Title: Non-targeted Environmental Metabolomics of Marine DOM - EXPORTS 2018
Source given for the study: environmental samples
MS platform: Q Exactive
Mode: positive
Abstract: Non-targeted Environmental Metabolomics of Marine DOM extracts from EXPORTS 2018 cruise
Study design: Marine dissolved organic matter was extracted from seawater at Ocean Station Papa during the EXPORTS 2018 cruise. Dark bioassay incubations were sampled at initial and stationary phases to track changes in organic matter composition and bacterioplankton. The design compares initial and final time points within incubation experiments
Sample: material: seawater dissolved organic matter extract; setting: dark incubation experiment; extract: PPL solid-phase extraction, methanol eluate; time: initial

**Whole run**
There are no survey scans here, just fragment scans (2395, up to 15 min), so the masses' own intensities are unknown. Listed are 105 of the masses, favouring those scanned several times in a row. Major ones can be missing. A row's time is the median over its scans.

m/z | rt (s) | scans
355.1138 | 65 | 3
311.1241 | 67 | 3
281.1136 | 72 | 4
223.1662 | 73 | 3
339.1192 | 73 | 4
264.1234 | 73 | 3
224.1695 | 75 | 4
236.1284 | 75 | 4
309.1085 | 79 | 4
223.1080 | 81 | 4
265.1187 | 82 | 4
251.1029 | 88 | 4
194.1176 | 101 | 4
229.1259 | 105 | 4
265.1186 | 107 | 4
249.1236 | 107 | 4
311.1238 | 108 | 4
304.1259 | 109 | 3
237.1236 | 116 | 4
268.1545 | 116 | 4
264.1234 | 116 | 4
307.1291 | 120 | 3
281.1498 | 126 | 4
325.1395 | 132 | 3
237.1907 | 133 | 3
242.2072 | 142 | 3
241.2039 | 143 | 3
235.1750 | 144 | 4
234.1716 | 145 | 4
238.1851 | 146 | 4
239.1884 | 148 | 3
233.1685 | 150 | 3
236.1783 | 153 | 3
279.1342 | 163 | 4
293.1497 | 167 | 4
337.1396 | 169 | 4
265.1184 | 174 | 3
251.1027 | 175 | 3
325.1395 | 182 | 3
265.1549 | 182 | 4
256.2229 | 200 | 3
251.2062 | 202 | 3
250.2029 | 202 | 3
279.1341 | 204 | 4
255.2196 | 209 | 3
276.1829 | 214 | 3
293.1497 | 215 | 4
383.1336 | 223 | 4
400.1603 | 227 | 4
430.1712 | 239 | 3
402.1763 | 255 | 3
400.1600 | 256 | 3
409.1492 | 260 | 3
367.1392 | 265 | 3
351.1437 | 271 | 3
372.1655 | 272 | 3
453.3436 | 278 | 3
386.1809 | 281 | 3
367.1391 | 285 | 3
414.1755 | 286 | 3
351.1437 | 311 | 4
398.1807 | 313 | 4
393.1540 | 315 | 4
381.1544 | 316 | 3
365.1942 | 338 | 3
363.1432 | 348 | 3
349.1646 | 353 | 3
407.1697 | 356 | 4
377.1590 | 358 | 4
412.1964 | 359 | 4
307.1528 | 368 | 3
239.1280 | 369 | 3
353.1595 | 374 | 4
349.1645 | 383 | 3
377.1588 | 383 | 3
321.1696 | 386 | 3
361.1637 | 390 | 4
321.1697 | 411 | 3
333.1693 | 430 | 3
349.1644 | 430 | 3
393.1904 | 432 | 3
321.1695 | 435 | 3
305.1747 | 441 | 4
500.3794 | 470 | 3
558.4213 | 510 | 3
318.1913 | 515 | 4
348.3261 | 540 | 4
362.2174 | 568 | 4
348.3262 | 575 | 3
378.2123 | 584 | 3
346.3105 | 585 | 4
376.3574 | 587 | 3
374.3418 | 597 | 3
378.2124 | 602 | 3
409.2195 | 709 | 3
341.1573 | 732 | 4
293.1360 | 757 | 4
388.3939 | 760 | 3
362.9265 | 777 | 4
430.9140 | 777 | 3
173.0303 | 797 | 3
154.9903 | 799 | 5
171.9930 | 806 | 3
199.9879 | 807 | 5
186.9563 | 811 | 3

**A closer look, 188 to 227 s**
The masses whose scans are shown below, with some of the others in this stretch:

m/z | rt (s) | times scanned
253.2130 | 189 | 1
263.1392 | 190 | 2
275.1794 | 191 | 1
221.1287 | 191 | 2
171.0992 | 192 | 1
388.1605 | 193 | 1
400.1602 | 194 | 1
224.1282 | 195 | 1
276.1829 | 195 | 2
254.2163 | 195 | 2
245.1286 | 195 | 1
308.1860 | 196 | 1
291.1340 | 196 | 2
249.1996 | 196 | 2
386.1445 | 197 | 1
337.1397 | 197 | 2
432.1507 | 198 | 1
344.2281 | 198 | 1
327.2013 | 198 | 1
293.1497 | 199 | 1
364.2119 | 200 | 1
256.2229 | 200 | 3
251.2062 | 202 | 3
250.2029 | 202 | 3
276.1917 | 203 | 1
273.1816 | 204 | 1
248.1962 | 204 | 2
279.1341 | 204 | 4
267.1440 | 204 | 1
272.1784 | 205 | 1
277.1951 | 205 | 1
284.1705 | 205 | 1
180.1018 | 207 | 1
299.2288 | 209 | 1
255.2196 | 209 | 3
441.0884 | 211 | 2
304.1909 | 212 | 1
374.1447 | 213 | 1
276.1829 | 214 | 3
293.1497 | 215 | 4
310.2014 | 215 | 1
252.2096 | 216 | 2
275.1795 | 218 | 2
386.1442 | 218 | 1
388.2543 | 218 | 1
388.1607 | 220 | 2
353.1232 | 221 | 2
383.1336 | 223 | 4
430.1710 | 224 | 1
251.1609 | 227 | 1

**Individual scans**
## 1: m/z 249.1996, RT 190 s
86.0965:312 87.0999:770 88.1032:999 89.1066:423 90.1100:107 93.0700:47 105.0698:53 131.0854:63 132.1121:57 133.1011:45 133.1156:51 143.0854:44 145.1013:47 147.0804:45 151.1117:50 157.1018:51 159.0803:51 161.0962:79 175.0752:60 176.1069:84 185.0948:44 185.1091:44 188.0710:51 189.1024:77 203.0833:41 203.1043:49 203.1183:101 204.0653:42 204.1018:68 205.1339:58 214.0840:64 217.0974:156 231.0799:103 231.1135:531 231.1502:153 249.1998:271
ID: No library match. No confident formula. By mass alone: 86.0965 C5H12N+.

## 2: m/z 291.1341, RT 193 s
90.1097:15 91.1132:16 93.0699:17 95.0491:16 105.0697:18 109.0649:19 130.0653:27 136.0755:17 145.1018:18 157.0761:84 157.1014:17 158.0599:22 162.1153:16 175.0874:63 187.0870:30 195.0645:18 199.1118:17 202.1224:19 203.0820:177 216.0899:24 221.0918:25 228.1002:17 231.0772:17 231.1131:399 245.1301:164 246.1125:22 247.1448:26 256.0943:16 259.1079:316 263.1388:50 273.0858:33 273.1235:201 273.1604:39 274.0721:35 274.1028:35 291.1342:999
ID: The ion is C15H19N2O4+. Confidence 1.00.
Fragment ions:
m/z 93.0699 C7H9+ loss of C8H10N2O4
m/z 105.0697 C8H9+ loss of C7H10N2O4
m/z 109.0649 C7H9O+ loss of C8H10N2O3
m/z 130.0653 C9H8N+ loss of C6H11NO4
m/z 136.0755 C8H10NO+ loss of C7H9NO3
m/z 145.1018 C11H13+ loss of C4H6N2O4
m/z 157.0761 C10H9N2+ loss of C5H10O4
m/z 157.1014 C12H13+ loss of C3H6N2O4
m/z 158.0599 C10H8NO+ loss of C5H11NO3
m/z 175.0874 C10H11N2O+ loss of C5H8O3
m/z 187.0870 C11H11N2O+ loss of C4H8O3
m/z 195.0645 C10H11O4+ loss of C5H8N2
m/z 199.1118 C14H15O+ loss of CH4N2O3
m/z 202.1224 C13H16NO+ loss of C2H3NO3
m/z 203.0820 C11H11N2O2+ loss of C4H8O2
m/z 221.0918 C11H13N2O3+ loss of C4H6O
m/z 231.0772 C12H11N2O3+ loss of C3H8O
m/z 231.1131 C13H15N2O2+ loss of C2H4O2
m/z 246.1125 C14H16NO3+ loss of CH3NO
m/z 247.1448 C14H19N2O2+ loss of CO2
m/z 259.1079 C14H15N2O3+ loss of CH4O
m/z 263.1388 C14H19N2O3+ loss of CO
m/z 273.1235 C15H17N2O3+ loss of H2O
m/z 291.1342 C15H19N2O4+ (precursor)

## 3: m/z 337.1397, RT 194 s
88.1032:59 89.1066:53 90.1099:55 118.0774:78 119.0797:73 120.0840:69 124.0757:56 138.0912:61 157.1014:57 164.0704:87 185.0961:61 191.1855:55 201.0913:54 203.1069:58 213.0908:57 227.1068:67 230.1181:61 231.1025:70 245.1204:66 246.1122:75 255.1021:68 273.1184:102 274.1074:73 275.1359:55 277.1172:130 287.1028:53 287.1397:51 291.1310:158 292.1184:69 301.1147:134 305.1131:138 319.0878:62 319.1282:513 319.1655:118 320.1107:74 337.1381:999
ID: Tentative composition C16H21N2O6+. Confidence 0.76.
Fragment ions:
m/z 89.1066 C4H13N2+
m/z 118.0774 C9H10+•
m/z 124.0757 C7H10NO+
m/z 138.0912 C8H12NO+ loss of C8H9NO5
m/z 157.1014 C12H13+ loss of C4H8N2O6
m/z 164.0704 C9H10NO2+ loss of C7H11NO4
m/z 185.0961 C13H13O+ loss of C3H8N2O5
m/z 201.0913 C13H13O2+ loss of C3H8N2O4
m/z 203.1069 C13H15O2+ loss of C3H6N2O4
m/z 213.0908 C14H13O2+ loss of C2H8N2O4
m/z 227.1068 C15H15O2+ loss of CH6N2O4
m/z 230.1181 C14H16NO2+ loss of C2H5NO4
m/z 231.1025 C14H15O3+ loss of C2H6N2O3
m/z 246.1122 C14H16NO3+ loss of C2H5NO3
m/z 274.1074 C15H16NO4+ loss of CH5NO2
m/z 287.1028 C15H15N2O4+
m/z 292.1184 C15H18NO5+ loss of CH3NO
m/z 305.1131 C15H17N2O5+ loss of CH4O
m/z 319.1282 C16H19N2O5+ loss of H2O
m/z 337.1381 C16H21N2O6+ (precursor)

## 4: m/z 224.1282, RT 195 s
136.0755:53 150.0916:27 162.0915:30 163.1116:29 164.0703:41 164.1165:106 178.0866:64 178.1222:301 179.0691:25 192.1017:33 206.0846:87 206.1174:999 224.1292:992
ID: The ion is C12H18NO3+. Confidence 1.00.
Fragment ions:
m/z 136.0755 C8H10NO+ loss of C4H8O2
m/z 164.0703 C9H10NO2+ loss of C3H8O
m/z 178.0866 C10H12NO2+ loss of C2H6O
m/z 178.1222 C11H16NO+ loss of CH2O2
m/z 206.1174 C12H16NO2+ loss of H2O
m/z 224.1292 C12H18NO3+ (precursor)

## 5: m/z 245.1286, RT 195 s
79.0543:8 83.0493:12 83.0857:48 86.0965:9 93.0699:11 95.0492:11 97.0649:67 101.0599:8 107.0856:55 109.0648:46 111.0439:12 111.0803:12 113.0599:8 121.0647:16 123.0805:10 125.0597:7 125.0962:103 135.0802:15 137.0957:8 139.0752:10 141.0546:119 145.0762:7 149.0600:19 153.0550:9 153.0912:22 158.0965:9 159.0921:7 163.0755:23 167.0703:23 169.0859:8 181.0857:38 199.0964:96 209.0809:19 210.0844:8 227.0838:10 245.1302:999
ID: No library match. No confident formula. By mass alone: 159.0921 C10H11N2+, 158.0965 C11H12N+, 153.0912 C9H13O2+, 145.0762 C9H9N2+, 137.0957 C9H13O+, 135.0802 C9H11O+, 125.0962 C8H13O+, 125.0597 C7H9O2+, 121.0647 C8H9O+, 113.0599 C6H9O2+, 111.0803 C7H11O+, 111.0439 C6H7O2+, 109.0648 C7H9O+, 107.0856 C8H11+, 101.0599 C5H9O2+, 97.0649 C6H9O+, 95.0492 C6H7O+, 93.0699 C7H9+, 86.0965 C5H12N+, 83.0857 C6H11+, 83.0493 C5H7O+, 79.0543 C6H7+.

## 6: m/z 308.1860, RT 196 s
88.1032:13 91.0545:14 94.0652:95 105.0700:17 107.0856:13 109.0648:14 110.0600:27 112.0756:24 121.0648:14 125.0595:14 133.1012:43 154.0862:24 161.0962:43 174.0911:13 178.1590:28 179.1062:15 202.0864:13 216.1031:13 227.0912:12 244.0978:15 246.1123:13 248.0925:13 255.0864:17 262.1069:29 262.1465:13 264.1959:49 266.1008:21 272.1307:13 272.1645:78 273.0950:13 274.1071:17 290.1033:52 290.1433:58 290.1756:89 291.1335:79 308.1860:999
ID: The ion is C17H26NO4+. Confidence 0.99.
Fragment ions:
m/z 91.0545 C7H7+
m/z 94.0652 C6H8N+
m/z 105.0700 C8H9+
m/z 107.0856 C8H11+
m/z 109.0648 C7H9O+ loss of C10H17NO3
m/z 110.0600 C6H8NO+ loss of C11H18O3
m/z 112.0756 C6H10NO+ loss of C11H16O3
m/z 121.0648 C8H9O+ loss of C9H17NO3
m/z 125.0595 C7H9O2+ loss of C10H17NO2
m/z 133.1012 C10H13+ loss of C7H13NO4
m/z 154.0862 C8H12NO2+ loss of C9H14O2
m/z 161.0962 C11H13O+ loss of C6H13NO3
m/z 174.0911 C11H12NO+ loss of C6H14O3
m/z 178.1590 C12H20N+ loss of C5H6O4
m/z 179.1062 C11H15O2+ loss of C6H11NO2
m/z 246.1123 C14H16NO3+
m/z 264.1959 C16H26NO2+ loss of CO2
m/z 272.1645 C17H22NO2+ loss of 2 H2O
m/z 290.1756 C17H24NO3+ loss of H2O
m/z 308.1860 C17H26NO4+ (precursor)

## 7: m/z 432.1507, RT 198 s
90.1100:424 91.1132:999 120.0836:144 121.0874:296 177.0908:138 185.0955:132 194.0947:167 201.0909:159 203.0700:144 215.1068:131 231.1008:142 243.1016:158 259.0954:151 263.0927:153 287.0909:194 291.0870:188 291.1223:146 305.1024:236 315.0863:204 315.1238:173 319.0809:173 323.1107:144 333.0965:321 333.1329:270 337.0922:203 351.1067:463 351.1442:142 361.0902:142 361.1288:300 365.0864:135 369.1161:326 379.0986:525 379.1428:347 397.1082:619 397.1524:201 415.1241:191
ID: Tentative composition C18H26NO11+. Another ion of the same compound would help confirm this.

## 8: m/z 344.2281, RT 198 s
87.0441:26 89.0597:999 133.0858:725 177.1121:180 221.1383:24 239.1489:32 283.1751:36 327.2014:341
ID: [M+NH4]+ of C14H30O8: heptaethylene glycol, OCCOCCOCCOCCOCCOCCOCCO. Confidence 0.96. Likely class: Organooxygen compounds.
Candidates for C14H30O8 [M+NH4]+, with the chance of each:
heptaethylene glycol, OCCOCCOCCOCCOCCOCCOCCO 96%
not listed 4%
Fragment ions:
m/z 89.0597 C4H9O2+ from *CCOCCO
m/z 133.0858 C6H13O3+ from *CCOCCOCCO
m/z 177.1121 C8H17O4+ from *CCOCCOCCOCCO
m/z 327.2014 C14H31O8+ loss of NH3

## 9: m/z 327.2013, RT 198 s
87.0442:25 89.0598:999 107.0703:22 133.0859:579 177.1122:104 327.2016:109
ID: Comes out with scan 8, and together they fit one molecule, C14H30O8, as [M+NH4]+ there and [M+H]+ here. So this ion is probably C14H31O8+.
Fragment ions:
m/z 89.0598 C4H9O2+
m/z 133.0859 C6H13O3+ loss of C8H18O5
m/z 177.1122 C8H17O4+ loss of C6H14O4
m/z 327.2016 C14H31O8+ (precursor)

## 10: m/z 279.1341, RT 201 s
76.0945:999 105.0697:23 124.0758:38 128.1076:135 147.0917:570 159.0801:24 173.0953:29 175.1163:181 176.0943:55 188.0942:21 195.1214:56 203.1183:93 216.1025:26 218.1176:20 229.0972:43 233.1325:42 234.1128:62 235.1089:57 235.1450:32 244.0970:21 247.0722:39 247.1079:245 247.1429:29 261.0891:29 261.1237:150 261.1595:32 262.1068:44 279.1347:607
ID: The ion is C14H19N2O4+. This scan alone may not settle the call.

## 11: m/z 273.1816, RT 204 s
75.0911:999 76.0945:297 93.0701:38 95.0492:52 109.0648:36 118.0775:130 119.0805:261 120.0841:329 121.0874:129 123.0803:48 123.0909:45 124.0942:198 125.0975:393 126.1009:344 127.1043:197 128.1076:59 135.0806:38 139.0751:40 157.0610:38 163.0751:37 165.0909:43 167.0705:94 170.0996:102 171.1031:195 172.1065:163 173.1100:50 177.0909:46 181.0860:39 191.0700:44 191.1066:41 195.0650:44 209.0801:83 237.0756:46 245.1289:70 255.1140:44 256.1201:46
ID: The ion is C13H25N2O4+. This scan alone may not settle the call.

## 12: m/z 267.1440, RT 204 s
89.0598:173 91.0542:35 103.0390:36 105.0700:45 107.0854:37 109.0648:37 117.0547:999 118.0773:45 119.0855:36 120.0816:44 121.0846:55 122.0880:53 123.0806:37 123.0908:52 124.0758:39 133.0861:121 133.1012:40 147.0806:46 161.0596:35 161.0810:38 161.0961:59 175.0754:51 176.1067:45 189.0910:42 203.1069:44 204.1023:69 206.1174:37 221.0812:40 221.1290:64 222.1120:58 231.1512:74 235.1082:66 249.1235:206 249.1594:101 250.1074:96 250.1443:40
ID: C11H23O7+; most likely C11H22O7 as [M+H]+. No structure assigned. Confidence 0.96. Likely class: Carboxylic acids and derivatives.
Fragment ions:
m/z 89.0598 C4H9O2+ loss of C7H14O5
m/z 105.0700 C8H9+
m/z 117.0547 C5H9O3+ loss of C6H14O4
m/z 133.0861 C6H13O3+ loss of C5H10O4
m/z 133.1012 C10H13+
m/z 147.0806 C10H11O+

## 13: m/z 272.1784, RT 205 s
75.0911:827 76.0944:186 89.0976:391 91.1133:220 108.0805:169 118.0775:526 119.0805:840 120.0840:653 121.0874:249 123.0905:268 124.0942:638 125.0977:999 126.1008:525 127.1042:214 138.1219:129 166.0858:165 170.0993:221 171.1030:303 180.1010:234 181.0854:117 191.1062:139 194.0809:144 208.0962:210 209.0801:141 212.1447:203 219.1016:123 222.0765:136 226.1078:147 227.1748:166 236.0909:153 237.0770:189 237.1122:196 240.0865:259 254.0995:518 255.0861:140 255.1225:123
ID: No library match. No confident formula. By mass alone: 108.0805 C7H10N+.

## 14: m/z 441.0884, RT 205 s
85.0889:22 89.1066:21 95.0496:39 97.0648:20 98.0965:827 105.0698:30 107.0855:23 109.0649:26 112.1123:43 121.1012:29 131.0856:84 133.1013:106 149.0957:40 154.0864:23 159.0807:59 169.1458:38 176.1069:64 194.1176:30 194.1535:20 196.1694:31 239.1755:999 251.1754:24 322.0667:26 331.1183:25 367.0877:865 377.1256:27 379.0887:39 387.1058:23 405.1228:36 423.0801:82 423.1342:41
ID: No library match. No confident formula. Mass differences fit C2H2O3 to 367.0877. By mass alone: 133.1013 C10H13+, 131.0856 C10H11+, 98.0965 C6H12N+.

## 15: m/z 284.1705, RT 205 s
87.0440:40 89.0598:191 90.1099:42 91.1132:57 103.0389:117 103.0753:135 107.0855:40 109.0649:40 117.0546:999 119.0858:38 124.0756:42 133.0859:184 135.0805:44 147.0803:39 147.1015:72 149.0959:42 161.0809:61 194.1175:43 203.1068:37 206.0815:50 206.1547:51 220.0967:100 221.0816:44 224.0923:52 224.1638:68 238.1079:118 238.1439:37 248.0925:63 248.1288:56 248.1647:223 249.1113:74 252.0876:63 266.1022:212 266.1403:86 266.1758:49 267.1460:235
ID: Elutes with scan 12, and the two masses fit one molecule, C11H22O7, as [M+H]+ there and [M+NH4]+ here. Tentatively COC(=O)COCCOCCOCCOCCO (C11H22O7, [M+NH4]+). This scan alone may not settle the call. Confidence 0.63.
Candidates for C11H22O7 [M+NH4]+, with the chance of each:
COC(=O)COCCOCCOCCOCCO 63%
not listed 37%
Fragment ions:
m/z 87.0440 C4H7O2+
m/z 89.0598 C4H9O2+ loss of C7H17NO5
m/z 103.0389 C4H7O3+
m/z 103.0753 C5H11O2+ loss of C6H15NO5
m/z 117.0546 C5H9O3+
m/z 133.0859 C6H13O3+ loss of C5H13NO4
m/z 135.0805 C9H11O+
m/z 147.1015 C7H15O3+ loss of C4H11NO4
m/z 149.0959 C10H13O+
m/z 194.1175 C11H16NO2+

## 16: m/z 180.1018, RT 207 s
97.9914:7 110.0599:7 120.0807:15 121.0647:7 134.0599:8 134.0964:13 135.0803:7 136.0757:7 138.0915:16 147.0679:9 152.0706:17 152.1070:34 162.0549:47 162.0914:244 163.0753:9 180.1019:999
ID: The ion is C10H14NO2+. Confidence 1.00.
Fragment ions:
m/z 120.0807 C8H10N+ loss of C2H4O2
m/z 134.0964 C9H12N+ loss of CH2O2
m/z 138.0915 C8H12NO+ loss of C2H2O
m/z 152.0706 C8H10NO2+ loss of C2H4
m/z 152.1070 C9H14NO+ loss of CO
m/z 162.0914 C10H12NO+ loss of H2O
m/z 180.1019 C10H14NO2+ (precursor)

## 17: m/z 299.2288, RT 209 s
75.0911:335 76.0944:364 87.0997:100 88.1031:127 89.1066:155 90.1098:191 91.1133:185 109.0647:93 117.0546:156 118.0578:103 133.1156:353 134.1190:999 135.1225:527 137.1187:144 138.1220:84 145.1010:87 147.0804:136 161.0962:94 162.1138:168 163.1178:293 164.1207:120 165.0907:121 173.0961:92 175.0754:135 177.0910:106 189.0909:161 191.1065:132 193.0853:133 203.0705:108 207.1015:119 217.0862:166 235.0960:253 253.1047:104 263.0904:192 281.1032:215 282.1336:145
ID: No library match. No confident formula.

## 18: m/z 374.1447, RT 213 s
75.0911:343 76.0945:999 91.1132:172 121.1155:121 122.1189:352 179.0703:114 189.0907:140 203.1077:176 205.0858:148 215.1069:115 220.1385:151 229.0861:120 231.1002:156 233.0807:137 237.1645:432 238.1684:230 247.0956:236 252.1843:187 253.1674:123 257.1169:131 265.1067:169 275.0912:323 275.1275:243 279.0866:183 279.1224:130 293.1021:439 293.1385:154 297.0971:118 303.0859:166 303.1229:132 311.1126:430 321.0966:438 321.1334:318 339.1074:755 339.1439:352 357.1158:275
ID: The ion is C16H24NO9+. This scan alone may not settle the call.

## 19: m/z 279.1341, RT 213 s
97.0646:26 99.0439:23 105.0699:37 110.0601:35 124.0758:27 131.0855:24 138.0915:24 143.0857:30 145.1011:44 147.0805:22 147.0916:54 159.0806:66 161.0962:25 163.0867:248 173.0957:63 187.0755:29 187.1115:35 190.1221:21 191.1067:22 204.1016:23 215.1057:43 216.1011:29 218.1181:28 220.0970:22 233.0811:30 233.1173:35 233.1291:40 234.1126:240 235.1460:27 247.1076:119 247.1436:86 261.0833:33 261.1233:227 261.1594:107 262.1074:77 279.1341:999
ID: Tentative composition C14H19N2O4+. Confidence 0.89.
Fragment ions:
m/z 97.0646 C6H9O+ loss of C8H10N2O3
m/z 99.0439 C5H7O2+ loss of C9H12N2O2
m/z 105.0699 C8H9+ loss of C6H10N2O4
m/z 110.0601 C6H8NO+ loss of C8H11NO3
m/z 124.0758 C7H10NO+ loss of C7H9NO3
m/z 131.0855 C10H11+ loss of C4H8N2O4
m/z 138.0915 C8H12NO+ loss of C6H7NO3
m/z 143.0857 C11H11+ loss of C3H8N2O4
m/z 145.1011 C11H13+ loss of C3H6N2O4
m/z 147.0805 C10H11O+ loss of C4H8N2O3
m/z 147.0916 C9H11N2+ loss of C5H8O4
m/z 159.0806 C11H11O+ loss of C3H8N2O3
m/z 161.0962 C11H13O+ loss of C3H6N2O3
m/z 163.0867 C9H11N2O+ loss of C5H8O3
m/z 173.0957 C12H13O+ loss of C2H6N2O3
m/z 187.0755 C12H11O2+ loss of C2H8N2O2
m/z 187.1115 C13H15O+ loss of CH4N2O3
m/z 190.1221 C12H16NO+ loss of C2H3NO3
m/z 191.1067 C12H15O2+ loss of C2H4N2O2
m/z 204.1016 C12H14NO2+ loss of C2H5NO2
m/z 216.1011 C13H14NO2+ loss of CH5NO2
m/z 218.1181 C13H16NO2+ loss of CH3NO2
m/z 220.0970 C12H14NO3+ loss of C2H5NO
m/z 233.0811 C13H13O4+ loss of CH6N2
m/z 233.1291 C13H17N2O2+ loss of CH2O2
m/z 234.1126 C13H16NO3+ loss of CH3NO
m/z 247.1076 C13H15N2O3+ loss of CH4O
m/z 261.1233 C14H17N2O3+ loss of H2O
m/z 262.1074 C14H16NO4+ loss of NH3
m/z 279.1341 C14H19N2O4+ (precursor)

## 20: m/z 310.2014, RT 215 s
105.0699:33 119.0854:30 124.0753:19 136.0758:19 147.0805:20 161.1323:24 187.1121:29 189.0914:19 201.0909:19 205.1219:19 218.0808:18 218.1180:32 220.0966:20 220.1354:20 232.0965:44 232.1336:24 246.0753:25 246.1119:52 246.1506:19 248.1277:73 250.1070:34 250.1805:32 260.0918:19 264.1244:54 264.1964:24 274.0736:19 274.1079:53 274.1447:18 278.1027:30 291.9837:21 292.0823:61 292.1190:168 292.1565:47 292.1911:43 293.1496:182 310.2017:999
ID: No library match. No confident formula. Mass differences fit H2O to 292.1911, CH2O2 to 264.1964, C2H4O2 to 250.1805. By mass alone: 161.1323 C12H17+, 136.0758 C8H10NO+, 124.0753 C7H10NO+, 119.0854 C9H11+, 105.0699 C8H9+.

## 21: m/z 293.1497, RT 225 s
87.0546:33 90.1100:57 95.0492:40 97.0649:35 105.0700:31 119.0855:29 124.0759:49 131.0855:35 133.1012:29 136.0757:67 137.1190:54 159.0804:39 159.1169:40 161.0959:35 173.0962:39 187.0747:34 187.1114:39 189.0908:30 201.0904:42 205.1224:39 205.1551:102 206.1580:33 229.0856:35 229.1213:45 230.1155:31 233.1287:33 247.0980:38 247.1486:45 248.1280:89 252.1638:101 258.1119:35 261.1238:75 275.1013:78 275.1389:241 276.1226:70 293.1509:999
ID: C15H21N2O4+; most likely C15H20N2O4 as [M+H]+. No structure assigned. Confidence 0.71.
Candidates for C15H20N2O4 [M+H]+, with the chance of each:
Bripiodionen, CC(C)C1OC(=C2C(=O)C(CC(N)=O)N=C2O)C=CC1C 6%
Epiderstatin, CC1CC(C)C(O)=NC1=CC(=O)CC1CC(=O)N=C(O)C1 5%
not listed 89%
Fragment ions:
m/z 87.0546 C3H7N2O+
m/z 95.0492 C6H7O+ loss of C9H14N2O3
m/z 97.0649 C6H9O+ loss of C9H12N2O3
m/z 105.0700 C8H9+ loss of C7H12N2O4
m/z 119.0855 C9H11+ loss of C6H10N2O4
m/z 124.0759 C7H10NO+ loss of C8H11NO3
m/z 131.0855 C10H11+ loss of C5H10N2O4
m/z 133.1012 C10H13+ loss of C5H8N2O4
m/z 136.0757 C8H10NO+ loss of C7H11NO3
m/z 159.0804 C11H11O+ loss of C4H10N2O3
m/z 159.1169 C12H15+ loss of C3H6N2O4
m/z 161.0959 C11H13O+ loss of C4H8N2O3
m/z 173.0962 C12H13O+ loss of C3H8N2O3
m/z 187.0747 C12H11O2+ loss of C3H10N2O2
m/z 187.1114 C13H15O+ loss of C2H6N2O3
m/z 189.0908 C12H13O2+ loss of C3H8N2O2
m/z 201.0904 C13H13O2+ loss of C2H8N2O2
m/z 205.1224 C13H17O2+ loss of C2H4N2O2
m/z 229.0856 C14H13O3+
m/z 233.1287 C13H17N2O2+ loss of C2H4O2
m/z 248.1280 C14H18NO3+ loss of CH3NO
m/z 258.1119 C15H16NO3+ loss of H2O + NH3
m/z 261.1238 C14H17N2O3+ loss of CH4O
m/z 275.1389 C15H19N2O3+ loss of H2O
m/z 276.1226 C15H18NO4+ loss of NH3
m/z 293.1509 C15H21N2O4+ (precursor)

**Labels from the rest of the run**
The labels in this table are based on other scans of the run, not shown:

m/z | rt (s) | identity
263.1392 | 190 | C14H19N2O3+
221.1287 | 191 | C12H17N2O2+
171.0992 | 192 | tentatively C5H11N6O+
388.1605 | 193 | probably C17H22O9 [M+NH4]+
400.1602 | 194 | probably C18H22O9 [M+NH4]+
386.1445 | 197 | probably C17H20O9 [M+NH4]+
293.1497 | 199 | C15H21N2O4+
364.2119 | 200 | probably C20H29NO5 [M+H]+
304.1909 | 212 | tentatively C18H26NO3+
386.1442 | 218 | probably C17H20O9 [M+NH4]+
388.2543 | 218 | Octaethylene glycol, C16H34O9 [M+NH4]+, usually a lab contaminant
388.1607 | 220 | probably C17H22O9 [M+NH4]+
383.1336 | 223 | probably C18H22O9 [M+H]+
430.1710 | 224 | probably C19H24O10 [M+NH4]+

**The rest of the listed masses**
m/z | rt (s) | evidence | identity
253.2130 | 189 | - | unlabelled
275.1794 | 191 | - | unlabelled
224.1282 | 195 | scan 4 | C12H18NO3+
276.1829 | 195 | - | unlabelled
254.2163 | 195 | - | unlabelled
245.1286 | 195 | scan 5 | unlabelled
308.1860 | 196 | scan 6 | C17H26NO4+
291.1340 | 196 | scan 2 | C15H19N2O4+
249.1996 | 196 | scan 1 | unlabelled
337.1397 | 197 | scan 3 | tentatively C16H21N2O6+
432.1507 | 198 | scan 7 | tentatively C18H26NO11+
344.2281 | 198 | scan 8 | heptaethylene glycol, C14H30O8 [M+NH4]+, usually a lab contaminant
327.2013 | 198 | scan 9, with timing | probably [M+H]+ of the molecule that gives 344.2281 (heptaethylene glycol), usually a lab contaminant
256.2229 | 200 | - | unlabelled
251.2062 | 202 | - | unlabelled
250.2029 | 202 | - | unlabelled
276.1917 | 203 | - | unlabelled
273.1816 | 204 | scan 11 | probably C13H25N2O4+
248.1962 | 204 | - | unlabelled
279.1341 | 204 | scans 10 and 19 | probably C14H19N2O4+
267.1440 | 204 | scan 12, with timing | probably [M+H]+ of the molecule that gives 284.1705 (tentatively COC(=O)COCCOCCOCCOCCO), usually a lab contaminant
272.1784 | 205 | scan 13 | unlabelled
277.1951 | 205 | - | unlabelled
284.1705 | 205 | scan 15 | tentatively COC(=O)COCCOCCOCCOCCO, C11H22O7 [M+NH4]+, usually a lab contaminant
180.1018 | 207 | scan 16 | C10H14NO2+
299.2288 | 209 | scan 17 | unlabelled
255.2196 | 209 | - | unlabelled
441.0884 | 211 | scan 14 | unlabelled
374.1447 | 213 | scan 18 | probably C16H24NO9+
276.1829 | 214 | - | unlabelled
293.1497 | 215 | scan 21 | probably C15H20N2O4 [M+H]+
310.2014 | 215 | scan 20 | unlabelled
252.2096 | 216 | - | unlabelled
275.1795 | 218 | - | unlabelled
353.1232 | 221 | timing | probably [M+H-H2O]+ of the molecule that gives 388.1607 (C17H22O9)
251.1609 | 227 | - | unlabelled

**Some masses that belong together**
- At 198 s, 2 masses probably come from one molecule, heptaethylene glycol (C14H30O8), usually a lab contaminant: 344.2281 [M+NH4]+ and 327.2013 [M+H]+.
- At 205 s, 2 masses probably come from one molecule, tentatively COC(=O)COCCOCCOCCOCCO (C11H22O7), usually a lab contaminant: 284.1705 [M+NH4]+ and 267.1440 [M+H]+.
- At 220 s, 2 masses probably come from one molecule, C17H22O9: 388.1607 [M+NH4]+ and 353.1232 [M+H-H2O]+.